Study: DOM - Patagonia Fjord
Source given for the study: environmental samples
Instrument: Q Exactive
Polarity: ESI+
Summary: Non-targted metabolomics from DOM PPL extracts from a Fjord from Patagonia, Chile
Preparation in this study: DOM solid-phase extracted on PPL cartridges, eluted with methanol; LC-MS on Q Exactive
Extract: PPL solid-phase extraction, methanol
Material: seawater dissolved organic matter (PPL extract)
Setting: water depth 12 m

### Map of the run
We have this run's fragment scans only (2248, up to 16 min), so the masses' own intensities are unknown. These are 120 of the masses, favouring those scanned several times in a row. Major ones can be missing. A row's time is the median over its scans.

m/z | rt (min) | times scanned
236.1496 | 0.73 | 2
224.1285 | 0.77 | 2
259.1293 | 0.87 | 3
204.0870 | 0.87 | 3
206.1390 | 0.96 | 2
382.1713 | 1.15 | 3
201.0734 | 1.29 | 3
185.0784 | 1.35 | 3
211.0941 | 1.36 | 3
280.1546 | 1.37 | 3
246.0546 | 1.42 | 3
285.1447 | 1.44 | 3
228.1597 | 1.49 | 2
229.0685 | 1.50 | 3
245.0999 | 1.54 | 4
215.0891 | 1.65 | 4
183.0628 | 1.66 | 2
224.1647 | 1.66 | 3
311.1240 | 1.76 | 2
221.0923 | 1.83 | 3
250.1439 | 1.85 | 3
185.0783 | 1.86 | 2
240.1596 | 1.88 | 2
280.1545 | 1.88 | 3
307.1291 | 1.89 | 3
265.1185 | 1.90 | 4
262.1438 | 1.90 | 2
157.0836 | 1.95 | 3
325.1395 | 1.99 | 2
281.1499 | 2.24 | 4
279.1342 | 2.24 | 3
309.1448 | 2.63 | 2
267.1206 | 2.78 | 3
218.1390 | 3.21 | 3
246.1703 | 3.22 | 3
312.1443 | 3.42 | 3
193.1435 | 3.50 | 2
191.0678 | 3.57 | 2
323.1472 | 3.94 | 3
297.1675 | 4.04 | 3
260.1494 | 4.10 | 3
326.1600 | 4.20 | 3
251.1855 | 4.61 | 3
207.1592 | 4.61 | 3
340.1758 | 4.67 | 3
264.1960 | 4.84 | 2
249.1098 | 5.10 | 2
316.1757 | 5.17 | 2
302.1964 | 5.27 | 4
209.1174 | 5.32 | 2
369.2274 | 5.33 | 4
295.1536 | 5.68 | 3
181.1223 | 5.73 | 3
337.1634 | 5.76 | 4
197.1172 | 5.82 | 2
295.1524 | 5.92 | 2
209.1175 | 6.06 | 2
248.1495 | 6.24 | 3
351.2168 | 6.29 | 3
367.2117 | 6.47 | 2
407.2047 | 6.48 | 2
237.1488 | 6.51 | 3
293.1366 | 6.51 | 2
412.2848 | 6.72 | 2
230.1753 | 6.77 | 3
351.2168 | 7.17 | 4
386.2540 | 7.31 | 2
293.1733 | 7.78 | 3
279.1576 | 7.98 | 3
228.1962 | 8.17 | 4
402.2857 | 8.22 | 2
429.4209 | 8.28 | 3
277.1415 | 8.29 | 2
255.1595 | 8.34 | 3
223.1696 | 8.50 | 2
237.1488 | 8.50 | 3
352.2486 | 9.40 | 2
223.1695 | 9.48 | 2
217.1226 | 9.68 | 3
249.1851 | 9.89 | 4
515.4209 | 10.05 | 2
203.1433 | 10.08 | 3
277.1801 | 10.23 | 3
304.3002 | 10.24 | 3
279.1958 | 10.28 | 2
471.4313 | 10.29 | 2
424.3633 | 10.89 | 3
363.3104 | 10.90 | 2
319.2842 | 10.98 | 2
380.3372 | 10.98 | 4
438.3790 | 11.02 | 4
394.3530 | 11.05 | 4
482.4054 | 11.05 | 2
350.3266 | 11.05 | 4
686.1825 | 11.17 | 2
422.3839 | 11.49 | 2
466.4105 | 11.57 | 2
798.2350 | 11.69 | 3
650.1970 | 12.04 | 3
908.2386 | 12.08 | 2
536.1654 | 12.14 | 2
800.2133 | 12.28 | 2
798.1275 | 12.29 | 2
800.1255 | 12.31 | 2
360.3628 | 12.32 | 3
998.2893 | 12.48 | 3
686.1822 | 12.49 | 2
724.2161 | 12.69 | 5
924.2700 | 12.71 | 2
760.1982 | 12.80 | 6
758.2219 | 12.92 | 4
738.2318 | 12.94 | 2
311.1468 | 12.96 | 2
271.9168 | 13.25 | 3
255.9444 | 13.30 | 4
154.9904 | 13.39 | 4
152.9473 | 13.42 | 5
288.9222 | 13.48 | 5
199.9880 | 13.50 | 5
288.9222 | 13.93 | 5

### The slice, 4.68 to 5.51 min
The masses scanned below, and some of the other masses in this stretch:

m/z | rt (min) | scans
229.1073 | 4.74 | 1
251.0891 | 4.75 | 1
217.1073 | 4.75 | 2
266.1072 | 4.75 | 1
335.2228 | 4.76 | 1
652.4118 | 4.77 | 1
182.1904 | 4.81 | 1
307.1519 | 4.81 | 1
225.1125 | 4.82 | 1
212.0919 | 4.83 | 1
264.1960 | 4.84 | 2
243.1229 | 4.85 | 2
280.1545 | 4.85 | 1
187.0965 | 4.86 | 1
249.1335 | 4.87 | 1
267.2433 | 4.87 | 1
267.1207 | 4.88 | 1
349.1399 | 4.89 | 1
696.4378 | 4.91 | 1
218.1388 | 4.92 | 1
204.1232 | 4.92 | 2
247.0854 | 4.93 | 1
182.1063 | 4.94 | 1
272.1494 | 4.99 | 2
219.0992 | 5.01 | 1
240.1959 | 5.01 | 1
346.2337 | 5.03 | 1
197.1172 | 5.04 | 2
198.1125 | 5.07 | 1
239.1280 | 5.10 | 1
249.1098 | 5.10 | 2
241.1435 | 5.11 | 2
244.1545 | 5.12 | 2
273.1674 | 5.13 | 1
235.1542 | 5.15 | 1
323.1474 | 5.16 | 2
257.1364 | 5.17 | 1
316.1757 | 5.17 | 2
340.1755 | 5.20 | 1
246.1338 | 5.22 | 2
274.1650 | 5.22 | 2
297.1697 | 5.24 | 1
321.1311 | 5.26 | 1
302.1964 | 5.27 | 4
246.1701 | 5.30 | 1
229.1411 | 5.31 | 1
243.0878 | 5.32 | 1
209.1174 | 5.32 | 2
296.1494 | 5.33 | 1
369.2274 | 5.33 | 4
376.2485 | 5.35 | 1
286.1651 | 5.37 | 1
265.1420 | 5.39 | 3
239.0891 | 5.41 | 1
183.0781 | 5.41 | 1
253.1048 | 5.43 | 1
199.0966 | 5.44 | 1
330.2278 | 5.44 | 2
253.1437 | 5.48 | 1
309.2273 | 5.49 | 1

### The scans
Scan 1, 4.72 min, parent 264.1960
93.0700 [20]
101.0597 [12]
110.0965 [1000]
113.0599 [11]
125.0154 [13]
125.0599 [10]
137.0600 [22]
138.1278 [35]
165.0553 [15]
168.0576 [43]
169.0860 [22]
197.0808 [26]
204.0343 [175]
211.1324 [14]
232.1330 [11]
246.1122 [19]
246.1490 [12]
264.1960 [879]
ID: Ion formula probably C16H26NO2+.
Annotated peaks:
264.1960 C16H26NO2+ (precursor)
110.0965 C7H12N+

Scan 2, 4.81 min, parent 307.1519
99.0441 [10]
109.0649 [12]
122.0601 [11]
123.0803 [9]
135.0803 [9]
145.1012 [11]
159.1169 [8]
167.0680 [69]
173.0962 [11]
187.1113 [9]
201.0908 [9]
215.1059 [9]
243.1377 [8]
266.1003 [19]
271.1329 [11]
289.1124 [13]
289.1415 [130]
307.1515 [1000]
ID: C15H24NaO5+; most likely C15H24O5 as [M+Na]+. No structure assigned.
Annotated peaks:
307.1515 C15H24NaO5+ (precursor)
289.1415 C15H22NaO4+ (H2O lost)
215.1059 C14H15O2+
201.0908 C13H13O2+
187.1113 C13H15O+
173.0962 C12H13O+
167.0680 C7H12NaO3+
159.1169 C12H15+
145.1012 C11H13+
135.0803 C9H11O+
109.0649 C7H9O+
99.0441 C5H7O2+

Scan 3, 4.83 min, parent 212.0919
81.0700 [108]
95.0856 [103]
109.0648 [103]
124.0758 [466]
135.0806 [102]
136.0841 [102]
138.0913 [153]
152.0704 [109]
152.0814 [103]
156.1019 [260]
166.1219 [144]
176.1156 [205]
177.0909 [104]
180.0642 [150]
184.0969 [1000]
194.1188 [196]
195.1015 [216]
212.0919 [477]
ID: Ion formula probably C10H14NO4+. The call may need more than this one scan.
Annotated peaks:
212.0919 C10H14NO4+ (precursor)
184.0969 C9H14NO3+ (CO lost)
156.1019 C8H14NO2+ (C2O2 lost)
152.0704 C8H10NO2+ (C2H4O2 lost)
138.0913 C8H12NO+ (C2H2O3 lost)
135.0806 C9H11O+ (CH3NO3 lost)
124.0758 C7H10NO+ (C3H4O3 lost)
109.0648 C7H9O+
95.0856 C7H11+
81.0700 C6H9+

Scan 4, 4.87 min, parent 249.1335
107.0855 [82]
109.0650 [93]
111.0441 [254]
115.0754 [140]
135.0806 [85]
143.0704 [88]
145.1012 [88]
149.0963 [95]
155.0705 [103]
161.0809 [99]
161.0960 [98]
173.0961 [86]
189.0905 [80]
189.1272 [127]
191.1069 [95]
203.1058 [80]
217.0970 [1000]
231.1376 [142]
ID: Ion formula C11H21O6+; adduct and structure open. A better scan would help confirm this.

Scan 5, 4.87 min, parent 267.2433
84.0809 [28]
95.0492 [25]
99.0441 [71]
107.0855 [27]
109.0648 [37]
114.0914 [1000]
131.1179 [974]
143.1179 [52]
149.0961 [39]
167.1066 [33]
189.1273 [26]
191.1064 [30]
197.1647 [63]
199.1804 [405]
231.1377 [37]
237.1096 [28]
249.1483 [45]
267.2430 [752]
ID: C16H31N2O+; most likely C16H30N2O as [M+H]+. No structure assigned.
Annotated peaks:
267.2430 C16H31N2O+ (precursor)
199.1804 C11H23N2O+ (C5H8 lost)
197.1647 C11H21N2O+ (C5H10 lost)
143.1179 C7H15N2O+
131.1179 C6H15N2O+
114.0914 C6H12NO+

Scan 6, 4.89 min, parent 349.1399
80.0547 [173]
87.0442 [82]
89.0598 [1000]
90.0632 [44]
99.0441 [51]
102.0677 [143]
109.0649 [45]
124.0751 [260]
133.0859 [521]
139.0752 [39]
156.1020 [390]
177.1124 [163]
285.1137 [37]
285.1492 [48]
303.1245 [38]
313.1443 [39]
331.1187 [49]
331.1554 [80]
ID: Candidate ion formulas, none certain: C17H21N2O6+ 0.69. The first would be C17H20N2O6 as [M+H]+. Under C17H21N2O6+: assigned ions: 156.1020 C8H14NO2+, 133.0859 C6H13O3+, 124.0751 C7H10NO+, 109.0649 C7H9O+, 99.0441 C5H7O2+, 89.0598 C4H9O2+, 87.0442 C4H7O2+. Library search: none.

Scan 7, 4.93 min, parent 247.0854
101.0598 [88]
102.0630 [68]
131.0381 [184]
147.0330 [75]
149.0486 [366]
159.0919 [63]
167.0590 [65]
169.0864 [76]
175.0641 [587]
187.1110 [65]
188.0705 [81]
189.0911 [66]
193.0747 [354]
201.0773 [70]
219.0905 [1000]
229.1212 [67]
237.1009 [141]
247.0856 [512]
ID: Probably not a sample metabolite as such: calcium adduct ion, CaC9H19O5+.

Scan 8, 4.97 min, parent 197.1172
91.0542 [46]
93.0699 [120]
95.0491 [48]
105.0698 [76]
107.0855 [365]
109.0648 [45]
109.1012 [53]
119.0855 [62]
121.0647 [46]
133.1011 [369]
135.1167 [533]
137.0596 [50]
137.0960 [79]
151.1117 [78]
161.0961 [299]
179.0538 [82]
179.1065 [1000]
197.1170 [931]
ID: Neutral formula C11H16O3 ([M+H]+); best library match Loliolide, SMILES CC1(C)CC(O)CC2(C)OC(=O)C=C12. Compound class: Organoheterocyclic compounds > Benzofurans.
Annotated peaks:
197.1170 C11H17O3+ (precursor)
179.1065 C11H15O2+ (H2O lost)
161.0961 C11H13O+ (2 H2O lost)
151.1117 C10H15O+ (CH2O2 lost)
137.0960 C9H13O+ (C2H4O2 lost)
137.0596 C8H9O2+ (C3H8O lost)
135.1167 C10H15+ (CH2O3 lost)
133.1011 C10H13+ (CH2O2 + H2O lost)
121.0647 C8H9O+ (C3H8O2 lost)
119.0855 C9H11+ (C2H6O3 lost)
109.1012 C8H13+ (C3H4O3 lost)
109.0648 C7H9O+ (C4H8O2 lost)
107.0855 C8H11+ (C3H6O3 lost)
105.0698 C8H9+ (C3H8O3 lost)
95.0491 C6H7O+
93.0699 C7H9+
91.0542 C7H7+

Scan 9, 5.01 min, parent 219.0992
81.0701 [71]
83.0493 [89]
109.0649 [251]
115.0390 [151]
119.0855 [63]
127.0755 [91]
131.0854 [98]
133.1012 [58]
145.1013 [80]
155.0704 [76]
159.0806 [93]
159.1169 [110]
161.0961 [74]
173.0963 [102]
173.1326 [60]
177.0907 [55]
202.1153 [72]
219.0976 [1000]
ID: Appears at about the same time as scan 8, and together they fit one molecule, C11H16O3, as [M+H]+ there and [M+Na]+ here. Without that clue: By mass alone: 155.0704 C8H11O3+, 133.1012 C10H13+, 127.0755 C7H11O2+, 119.0855 C9H11+, 115.0390 C5H7O3+, 109.0649 C7H9O+, 83.0493 C5H7O+, 81.0701 C6H9+. No confident formula. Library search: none.

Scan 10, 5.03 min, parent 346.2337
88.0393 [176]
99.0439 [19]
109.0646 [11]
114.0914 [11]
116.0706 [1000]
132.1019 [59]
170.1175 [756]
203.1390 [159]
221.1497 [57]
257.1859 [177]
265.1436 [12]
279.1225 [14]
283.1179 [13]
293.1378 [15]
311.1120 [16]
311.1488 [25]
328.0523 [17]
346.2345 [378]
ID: Ion formula probably C16H32N3O5+.
Annotated peaks:
346.2345 C16H32N3O5+ (precursor)
257.1859 C13H25N2O3+ (C3H7NO2 lost)
221.1497 C9H21N2O4+
203.1390 C9H19N2O3+
170.1175 C9H16NO2+
132.1019 C6H14NO2+
116.0706 C5H10NO2+
88.0393 C3H6NO2+

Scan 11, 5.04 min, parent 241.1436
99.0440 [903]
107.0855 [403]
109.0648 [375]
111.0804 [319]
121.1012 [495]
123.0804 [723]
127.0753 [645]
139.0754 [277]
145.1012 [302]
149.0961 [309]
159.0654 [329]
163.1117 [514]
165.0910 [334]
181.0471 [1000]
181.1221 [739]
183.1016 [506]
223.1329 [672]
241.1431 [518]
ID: C13H21O4+; most likely C13H20O4 as [M+H]+. No structure assigned.
Annotated peaks:
241.1431 C13H21O4+ (precursor)
223.1329 C13H19O3+ (H2O lost)
183.1016 C10H15O3+ (C3H6O lost)
181.1221 C11H17O2+ (C2H4O2 lost)
165.0910 C10H13O2+ (C3H8O2 lost)
163.1117 C11H15O+ (C2H6O3 lost)
159.0654 C7H11O4+ (C6H10 lost)
149.0961 C10H13O+ (C3H8O3 lost)
145.1012 C11H13+
139.0754 C8H11O2+
127.0753 C7H11O2+
111.0804 C7H11O+
109.0648 C7H9O+
107.0855 C8H11+
99.0440 C5H7O2+

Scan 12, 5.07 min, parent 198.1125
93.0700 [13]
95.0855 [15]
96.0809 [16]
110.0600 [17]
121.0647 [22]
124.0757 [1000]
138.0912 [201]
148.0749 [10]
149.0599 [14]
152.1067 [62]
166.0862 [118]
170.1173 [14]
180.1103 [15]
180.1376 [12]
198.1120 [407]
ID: C10H16NO3+; most likely C10H15NO3 as [M+H]+. No structure assigned.
Annotated peaks:
198.1120 C10H16NO3+ (precursor)
166.0862 C9H12NO2+ (CH4O lost)
152.1067 C9H14NO+ (CH2O2 lost)
138.0912 C8H12NO+ (C2H4O2 lost)
124.0757 C7H10NO+ (C3H6O2 lost)

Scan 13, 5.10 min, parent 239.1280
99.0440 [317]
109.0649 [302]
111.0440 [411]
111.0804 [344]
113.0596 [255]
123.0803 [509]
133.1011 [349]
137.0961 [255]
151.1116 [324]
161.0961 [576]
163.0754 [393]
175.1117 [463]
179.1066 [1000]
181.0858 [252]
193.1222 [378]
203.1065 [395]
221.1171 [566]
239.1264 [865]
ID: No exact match. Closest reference: artemisinin, CC1CCC2C(C)C(=O)OC3OC4(C)CCC1C32OO4 ([M+H-H2O]+ 265.1434), shifted by -26.0157 (-C2H2). 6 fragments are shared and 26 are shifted. That gives C13H19O4+. Treat the relationship as a lead only.
Annotated peaks:
239.1264 C13H19O4+ (precursor)
221.1171 C13H17O3+ (H2O lost)
203.1065 C13H15O2+ (2 H2O lost)
193.1222 C12H17O2+ (CH2O2 lost)
181.0858 C10H13O3+ (C3H6O lost)
179.1066 C11H15O2+ (C2H4O2 lost)
175.1117 C12H15O+ (CH2O2 + H2O lost)
163.0754 C10H11O2+ (C3H8O2 lost)
161.0961 C11H13O+ (C2H6O3 lost)
151.1116 C10H15O+ (C3H4O3 lost)
137.0961 C9H13O+
133.1011 C10H13+
109.0649 C7H9O+
99.0440 C5H7O2+

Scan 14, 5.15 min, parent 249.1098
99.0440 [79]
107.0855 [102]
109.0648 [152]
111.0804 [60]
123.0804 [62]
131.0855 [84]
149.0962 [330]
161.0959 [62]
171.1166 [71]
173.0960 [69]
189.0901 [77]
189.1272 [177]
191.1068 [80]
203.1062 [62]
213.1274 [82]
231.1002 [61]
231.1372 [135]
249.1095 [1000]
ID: C12H18NaO4+; most likely C12H18O4 as [M+Na]+. No structure assigned.
Annotated peaks:
249.1095 C12H18NaO4+ (precursor)
191.1068 C12H15O2+
189.0901 C12H13O2+
173.0960 C12H13O+
161.0959 C11H13O+
149.0962 C10H13O+
131.0855 C10H11+
111.0804 C7H11O+
109.0648 C7H9O+
107.0855 C8H11+
99.0440 C5H7O2+

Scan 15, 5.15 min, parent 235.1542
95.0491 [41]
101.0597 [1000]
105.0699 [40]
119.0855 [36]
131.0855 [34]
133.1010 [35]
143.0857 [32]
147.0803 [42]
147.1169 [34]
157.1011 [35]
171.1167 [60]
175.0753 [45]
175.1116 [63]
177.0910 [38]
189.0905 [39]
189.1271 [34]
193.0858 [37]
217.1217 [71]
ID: C11H23O5+; most likely C11H22O5 as [M+H]+. No structure assigned.
Annotated peaks:
147.0803 C10H11O+
105.0699 C8H9+
101.0597 C5H9O2+
95.0491 C6H7O+

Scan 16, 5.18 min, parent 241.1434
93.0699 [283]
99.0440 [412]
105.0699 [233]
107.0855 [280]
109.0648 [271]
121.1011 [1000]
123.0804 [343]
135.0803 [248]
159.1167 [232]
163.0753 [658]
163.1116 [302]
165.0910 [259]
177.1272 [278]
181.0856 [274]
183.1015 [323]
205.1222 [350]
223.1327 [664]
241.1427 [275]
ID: Ion formula C13H21O4+; adduct and structure open. A better scan would help confirm this.
Annotated peaks:
241.1427 C13H21O4+ (precursor)
223.1327 C13H19O3+ (H2O lost)
205.1222 C13H17O2+ (2 H2O lost)
183.1015 C10H15O3+ (C3H6O lost)
181.0856 C10H13O3+ (C3H8O lost)
177.1272 C12H17O+ (CH2O2 + H2O lost)
165.0910 C10H13O2+ (C3H8O2 lost)
163.1116 C11H15O+ (C2H6O3 lost)
163.0753 C10H11O2+
159.1167 C12H15+
135.0803 C9H11O+
109.0648 C7H9O+
107.0855 C8H11+
105.0699 C8H9+
99.0440 C5H7O2+
93.0699 C7H9+

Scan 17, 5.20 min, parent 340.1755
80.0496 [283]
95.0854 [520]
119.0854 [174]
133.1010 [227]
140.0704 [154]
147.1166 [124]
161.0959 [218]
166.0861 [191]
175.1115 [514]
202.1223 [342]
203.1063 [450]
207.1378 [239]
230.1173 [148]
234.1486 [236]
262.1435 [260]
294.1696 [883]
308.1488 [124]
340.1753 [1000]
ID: C17H26NO6+; most likely C17H25NO6 as [M+H]+. No structure assigned. Class: Carboxylic acids and derivatives.
Annotated peaks:
340.1753 C17H26NO6+ (precursor)
308.1488 C16H22NO5+ (CH4O lost)
294.1696 C16H24NO4+ (CH2O2 lost)
262.1435 C15H20NO3+ (C2H6O3 lost)
234.1486 C14H20NO2+
230.1173 C14H16NO2+
207.1378 C13H19O2+
203.1063 C13H15O2+
202.1223 C13H16NO+
175.1115 C12H15O+
166.0861 C9H12NO2+
161.0959 C11H13O+
147.1166 C11H15+
140.0704 C7H10NO2+
133.1010 C10H13+
119.0854 C9H11+
95.0854 C7H11+
80.0496 C5H6N+

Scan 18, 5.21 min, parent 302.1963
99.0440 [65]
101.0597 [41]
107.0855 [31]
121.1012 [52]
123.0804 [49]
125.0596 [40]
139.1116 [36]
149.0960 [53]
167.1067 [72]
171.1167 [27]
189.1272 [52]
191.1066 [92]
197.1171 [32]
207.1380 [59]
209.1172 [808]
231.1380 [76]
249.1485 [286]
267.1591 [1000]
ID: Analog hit: Cyperanic acid | C=C(C(=O)O)C1CCC2(C)CCC(O)C2(C(C)=O)C1 | [M+NH4]+ | delta +18.0106 | +H2O. 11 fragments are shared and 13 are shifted. Ion formula C15H28NO5+. The link is tentative.
Annotated peaks:
267.1591 C15H23O4+ (H2O + NH3 lost)
249.1485 C15H21O3+ (2 H2O + NH3 lost)
231.1380 C15H19O2+
209.1172 C12H17O3+
207.1380 C13H19O2+
191.1066 C12H15O2+
189.1272 C13H17O+
149.0960 C10H13O+
107.0855 C8H11+

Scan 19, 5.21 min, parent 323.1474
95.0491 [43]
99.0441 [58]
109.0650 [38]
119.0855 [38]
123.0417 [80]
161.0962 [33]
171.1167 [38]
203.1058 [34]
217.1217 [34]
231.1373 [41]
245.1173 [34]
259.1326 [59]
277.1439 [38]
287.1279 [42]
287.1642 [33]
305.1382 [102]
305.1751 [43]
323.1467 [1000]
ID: Ion formula probably C15H24NaO6+. A better scan would help confirm this.
Annotated peaks:
323.1467 C15H24NaO6+ (precursor)
245.1173 C15H17O3+
231.1373 C15H19O2+
217.1217 C14H17O2+
203.1058 C13H15O2+
171.1167 C13H15+
161.0962 C11H13O+
123.0417 C5H8NaO2+
119.0855 C9H11+
109.0650 C7H9O+
99.0441 C5H7O2+
95.0491 C6H7O+

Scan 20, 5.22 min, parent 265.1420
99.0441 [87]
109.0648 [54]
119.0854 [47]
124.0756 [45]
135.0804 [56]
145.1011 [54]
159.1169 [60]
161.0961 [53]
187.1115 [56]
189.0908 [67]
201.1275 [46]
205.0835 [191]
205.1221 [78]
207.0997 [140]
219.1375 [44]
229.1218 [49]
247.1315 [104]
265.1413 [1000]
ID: Precursor loses H2O to 247.1315, 2 H2O to 229.1218, CH2O2 to 219.1375. By mass alone: 159.1169 C12H15+, 145.1011 C11H13+, 135.0804 C9H11O+, 119.0854 C9H11+, 109.0648 C7H9O+, 99.0441 C5H7O2+. No confident formula. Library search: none.

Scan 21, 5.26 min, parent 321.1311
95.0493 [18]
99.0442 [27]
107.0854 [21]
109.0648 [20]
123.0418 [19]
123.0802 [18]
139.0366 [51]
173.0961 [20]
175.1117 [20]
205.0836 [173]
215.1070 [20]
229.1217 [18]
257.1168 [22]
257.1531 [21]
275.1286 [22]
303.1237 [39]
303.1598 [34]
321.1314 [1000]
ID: C15H22NaO6+; most likely C15H22O6 as [M+Na]+. No structure assigned.
Annotated peaks:
321.1314 C15H22NaO6+ (precursor)
229.1217 C15H17O2+
215.1070 C14H15O2+
205.0836 C10H14NaO3+
175.1117 C12H15O+
173.0961 C12H13O+
139.0366 C5H8NaO3+
123.0418 C5H8NaO2+
109.0648 C7H9O+
107.0854 C8H11+
99.0442 C5H7O2+
95.0493 C6H7O+

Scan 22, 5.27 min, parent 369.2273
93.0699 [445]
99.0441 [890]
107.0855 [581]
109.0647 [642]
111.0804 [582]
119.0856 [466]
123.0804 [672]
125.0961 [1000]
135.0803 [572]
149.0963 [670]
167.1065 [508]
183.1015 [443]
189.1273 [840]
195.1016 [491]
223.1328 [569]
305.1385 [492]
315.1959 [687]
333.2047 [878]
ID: Ion formula C20H33O6+; adduct and structure open.
Annotated peaks:
315.1959 C20H27O3+ (3 H2O lost)
223.1328 C13H19O3+
195.1016 C11H15O3+
189.1273 C13H17O+
183.1015 C10H15O3+
167.1065 C10H15O2+
149.0963 C10H13O+
135.0803 C9H11O+
125.0961 C8H13O+
119.0856 C9H11+
111.0804 C7H11O+
109.0647 C7H9O+
107.0855 C8H11+
99.0441 C5H7O2+
93.0699 C7H9+

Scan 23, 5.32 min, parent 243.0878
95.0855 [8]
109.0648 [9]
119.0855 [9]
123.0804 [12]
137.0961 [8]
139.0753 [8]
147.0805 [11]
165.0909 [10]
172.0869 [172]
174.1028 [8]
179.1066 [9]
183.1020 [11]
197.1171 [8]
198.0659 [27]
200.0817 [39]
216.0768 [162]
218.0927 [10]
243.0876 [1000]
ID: Formula C12H10N4O2, ion [M+H]+. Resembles lumichrome (Cc1cc2nc3nc(O)nc(O)c3nc2cc1C) but not peak for peak; possibly an isomer.
Annotated peaks:
243.0876 C12H11N4O2+ (precursor)
216.0768 C11H10N3O2+ (HCN lost)
200.0817 C11H10N3O+ (HNCO lost)
198.0659 C11H8N3O+ (CH3NO lost)
172.0869 C10H10N3+ (C2HNO2 lost)

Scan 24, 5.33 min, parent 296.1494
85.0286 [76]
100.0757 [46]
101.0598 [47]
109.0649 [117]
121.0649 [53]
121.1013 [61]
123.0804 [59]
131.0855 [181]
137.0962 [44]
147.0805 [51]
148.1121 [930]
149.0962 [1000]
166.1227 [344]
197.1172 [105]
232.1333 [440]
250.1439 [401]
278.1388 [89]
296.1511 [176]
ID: C15H22NO5+; most likely C15H21NO5 as [M+H]+. No structure assigned.
Annotated peaks:
296.1511 C15H22NO5+ (precursor)
278.1388 C15H20NO4+ (H2O lost)
250.1439 C14H20NO3+ (CH2O2 lost)
232.1333 C14H18NO2+ (CH2O2 + H2O lost)
197.1172 C11H17O3+ (C4H5NO2 lost)
166.1227 C10H16NO+
149.0962 C10H13O+
148.1121 C10H14N+
147.0805 C10H11O+
137.0962 C9H13O+
131.0855 C10H11+
121.0649 C8H9O+
109.0649 C7H9O+
101.0598 C5H9O2+
100.0757 C5H10NO+
85.0286 C4H5O2+
Candidates for C15H21NO5 [M+H]+, with the chance of each:
10% CC(NC(CCC(=O)O)C(=O)O)=C1C(=O)CC2C1C2(C)C (in silico)
90% not listed

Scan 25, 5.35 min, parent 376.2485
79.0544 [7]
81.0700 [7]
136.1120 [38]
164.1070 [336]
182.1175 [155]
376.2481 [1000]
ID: Ion formula C22H34NO4+; adduct and structure open.
Annotated peaks:
376.2481 C22H34NO4+ (precursor)
182.1175 C10H16NO2+
164.1070 C10H14NO+
136.1120 C9H14N+

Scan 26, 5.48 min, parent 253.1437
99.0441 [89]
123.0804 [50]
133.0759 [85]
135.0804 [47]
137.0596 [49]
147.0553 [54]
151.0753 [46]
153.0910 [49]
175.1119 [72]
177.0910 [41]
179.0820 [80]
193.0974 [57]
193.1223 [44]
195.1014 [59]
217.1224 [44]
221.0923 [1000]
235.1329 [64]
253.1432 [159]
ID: Ion formula probably C14H21O4+. Much of the strong signal is not assigned to this ion.

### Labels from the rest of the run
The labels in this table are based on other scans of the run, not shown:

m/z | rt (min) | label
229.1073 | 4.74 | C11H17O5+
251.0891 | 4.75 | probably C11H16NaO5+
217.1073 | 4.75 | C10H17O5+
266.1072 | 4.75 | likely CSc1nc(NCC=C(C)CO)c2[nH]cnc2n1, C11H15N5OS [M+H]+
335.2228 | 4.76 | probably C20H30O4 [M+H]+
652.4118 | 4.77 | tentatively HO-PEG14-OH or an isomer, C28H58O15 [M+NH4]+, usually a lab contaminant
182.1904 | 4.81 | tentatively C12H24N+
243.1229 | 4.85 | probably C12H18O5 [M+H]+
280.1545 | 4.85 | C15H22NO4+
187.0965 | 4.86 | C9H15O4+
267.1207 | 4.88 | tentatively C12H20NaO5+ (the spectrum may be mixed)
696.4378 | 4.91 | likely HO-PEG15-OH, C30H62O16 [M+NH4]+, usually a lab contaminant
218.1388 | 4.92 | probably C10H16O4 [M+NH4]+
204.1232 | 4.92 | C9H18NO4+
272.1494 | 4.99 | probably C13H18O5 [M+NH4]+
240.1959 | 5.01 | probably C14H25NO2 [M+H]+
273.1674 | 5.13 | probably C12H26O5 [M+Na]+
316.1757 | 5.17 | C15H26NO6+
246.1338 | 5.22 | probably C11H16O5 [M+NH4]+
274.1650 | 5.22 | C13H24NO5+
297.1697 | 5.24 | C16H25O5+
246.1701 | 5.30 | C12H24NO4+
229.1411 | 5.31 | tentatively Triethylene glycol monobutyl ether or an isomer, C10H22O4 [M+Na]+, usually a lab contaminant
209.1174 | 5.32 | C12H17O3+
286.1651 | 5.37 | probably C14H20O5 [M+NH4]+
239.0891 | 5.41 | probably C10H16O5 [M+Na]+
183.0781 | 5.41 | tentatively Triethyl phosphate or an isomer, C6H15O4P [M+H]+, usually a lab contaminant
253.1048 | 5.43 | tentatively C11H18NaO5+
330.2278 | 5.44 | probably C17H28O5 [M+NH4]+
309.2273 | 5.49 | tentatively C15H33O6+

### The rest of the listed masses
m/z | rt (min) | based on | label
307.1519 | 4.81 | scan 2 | probably C15H24O5 [M+Na]+
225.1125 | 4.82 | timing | probably [M+H-H2O]+ of the molecule that gives 243.1229 (C12H18O5)
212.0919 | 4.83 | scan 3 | tentatively C10H14NO4+
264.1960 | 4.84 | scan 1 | tentatively C16H26NO2+
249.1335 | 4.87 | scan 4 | probably C11H21O6+
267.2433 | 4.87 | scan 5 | probably C16H30N2O [M+H]+
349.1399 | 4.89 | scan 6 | unknown
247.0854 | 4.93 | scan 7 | probably a calcium adduct ion
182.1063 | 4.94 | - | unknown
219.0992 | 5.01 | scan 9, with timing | probably [M+Na]+ of the molecule that gives 197.1172 (putatively Loliolide)
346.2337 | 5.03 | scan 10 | tentatively C16H32N3O5+
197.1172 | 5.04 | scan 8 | putatively Loliolide, C11H16O3 [M+H]+
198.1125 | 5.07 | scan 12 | probably C10H15NO3 [M+H]+
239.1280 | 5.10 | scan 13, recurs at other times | C13H19O4+ (perhaps background, or a peak's tail)
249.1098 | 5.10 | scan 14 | probably C12H18O4 [M+Na]+
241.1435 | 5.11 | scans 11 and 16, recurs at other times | probably C13H20O4 [M+H]+ (perhaps background, or a peak's tail)
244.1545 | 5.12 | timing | probably [M+NH4]+ of the molecule that gives 249.1098 (C12H18O4)
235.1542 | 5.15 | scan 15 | probably C11H22O5 [M+H]+
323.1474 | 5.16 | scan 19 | tentatively C15H24NaO6+
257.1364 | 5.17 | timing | probably [M+Na]+ of the molecule that gives 235.1542 (C11H22O5)
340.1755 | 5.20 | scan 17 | probably C17H25NO6 [M+H]+
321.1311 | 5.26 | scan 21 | probably C15H22O6 [M+Na]+
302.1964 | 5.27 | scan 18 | C15H28NO5+
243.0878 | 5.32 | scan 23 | tentatively lumichrome or an isomer, C12H10N4O2 [M+H]+
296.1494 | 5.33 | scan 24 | probably C15H21NO5 [M+H]+
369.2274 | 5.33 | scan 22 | C20H33O6+
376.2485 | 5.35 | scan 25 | C22H34NO4+
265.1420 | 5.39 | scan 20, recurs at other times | unknown (perhaps background, or a peak's tail)
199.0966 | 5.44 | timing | probably [M+H-H2O]+ of the molecule that gives 239.0891 (C10H16O5)
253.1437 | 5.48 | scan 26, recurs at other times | tentatively C14H21O4+ (the spectrum may be mixed) (perhaps background, or a peak's tail)

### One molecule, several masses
- At 4.85 min, 2 masses probably come from one molecule, C12H18O5: 243.1229 [M+H]+ and 225.1125 [M+H-H2O]+.
- At 5.04 min, 2 masses probably come from one molecule, putatively Loliolide (C11H16O3): 197.1172 [M+H]+ and 219.0992 [M+Na]+.
- At 5.10 min, 2 masses probably come from one molecule, C12H18O4: 249.1098 [M+Na]+ and 244.1545 [M+NH4]+.
- At 5.15 min, 2 masses probably come from one molecule, C11H22O5: 235.1542 [M+H]+ and 257.1364 [M+Na]+.
- At 5.41 min, 2 masses probably come from one molecule, C10H16O5: 239.0891 [M+Na]+ and 199.0966 [M+H-H2O]+.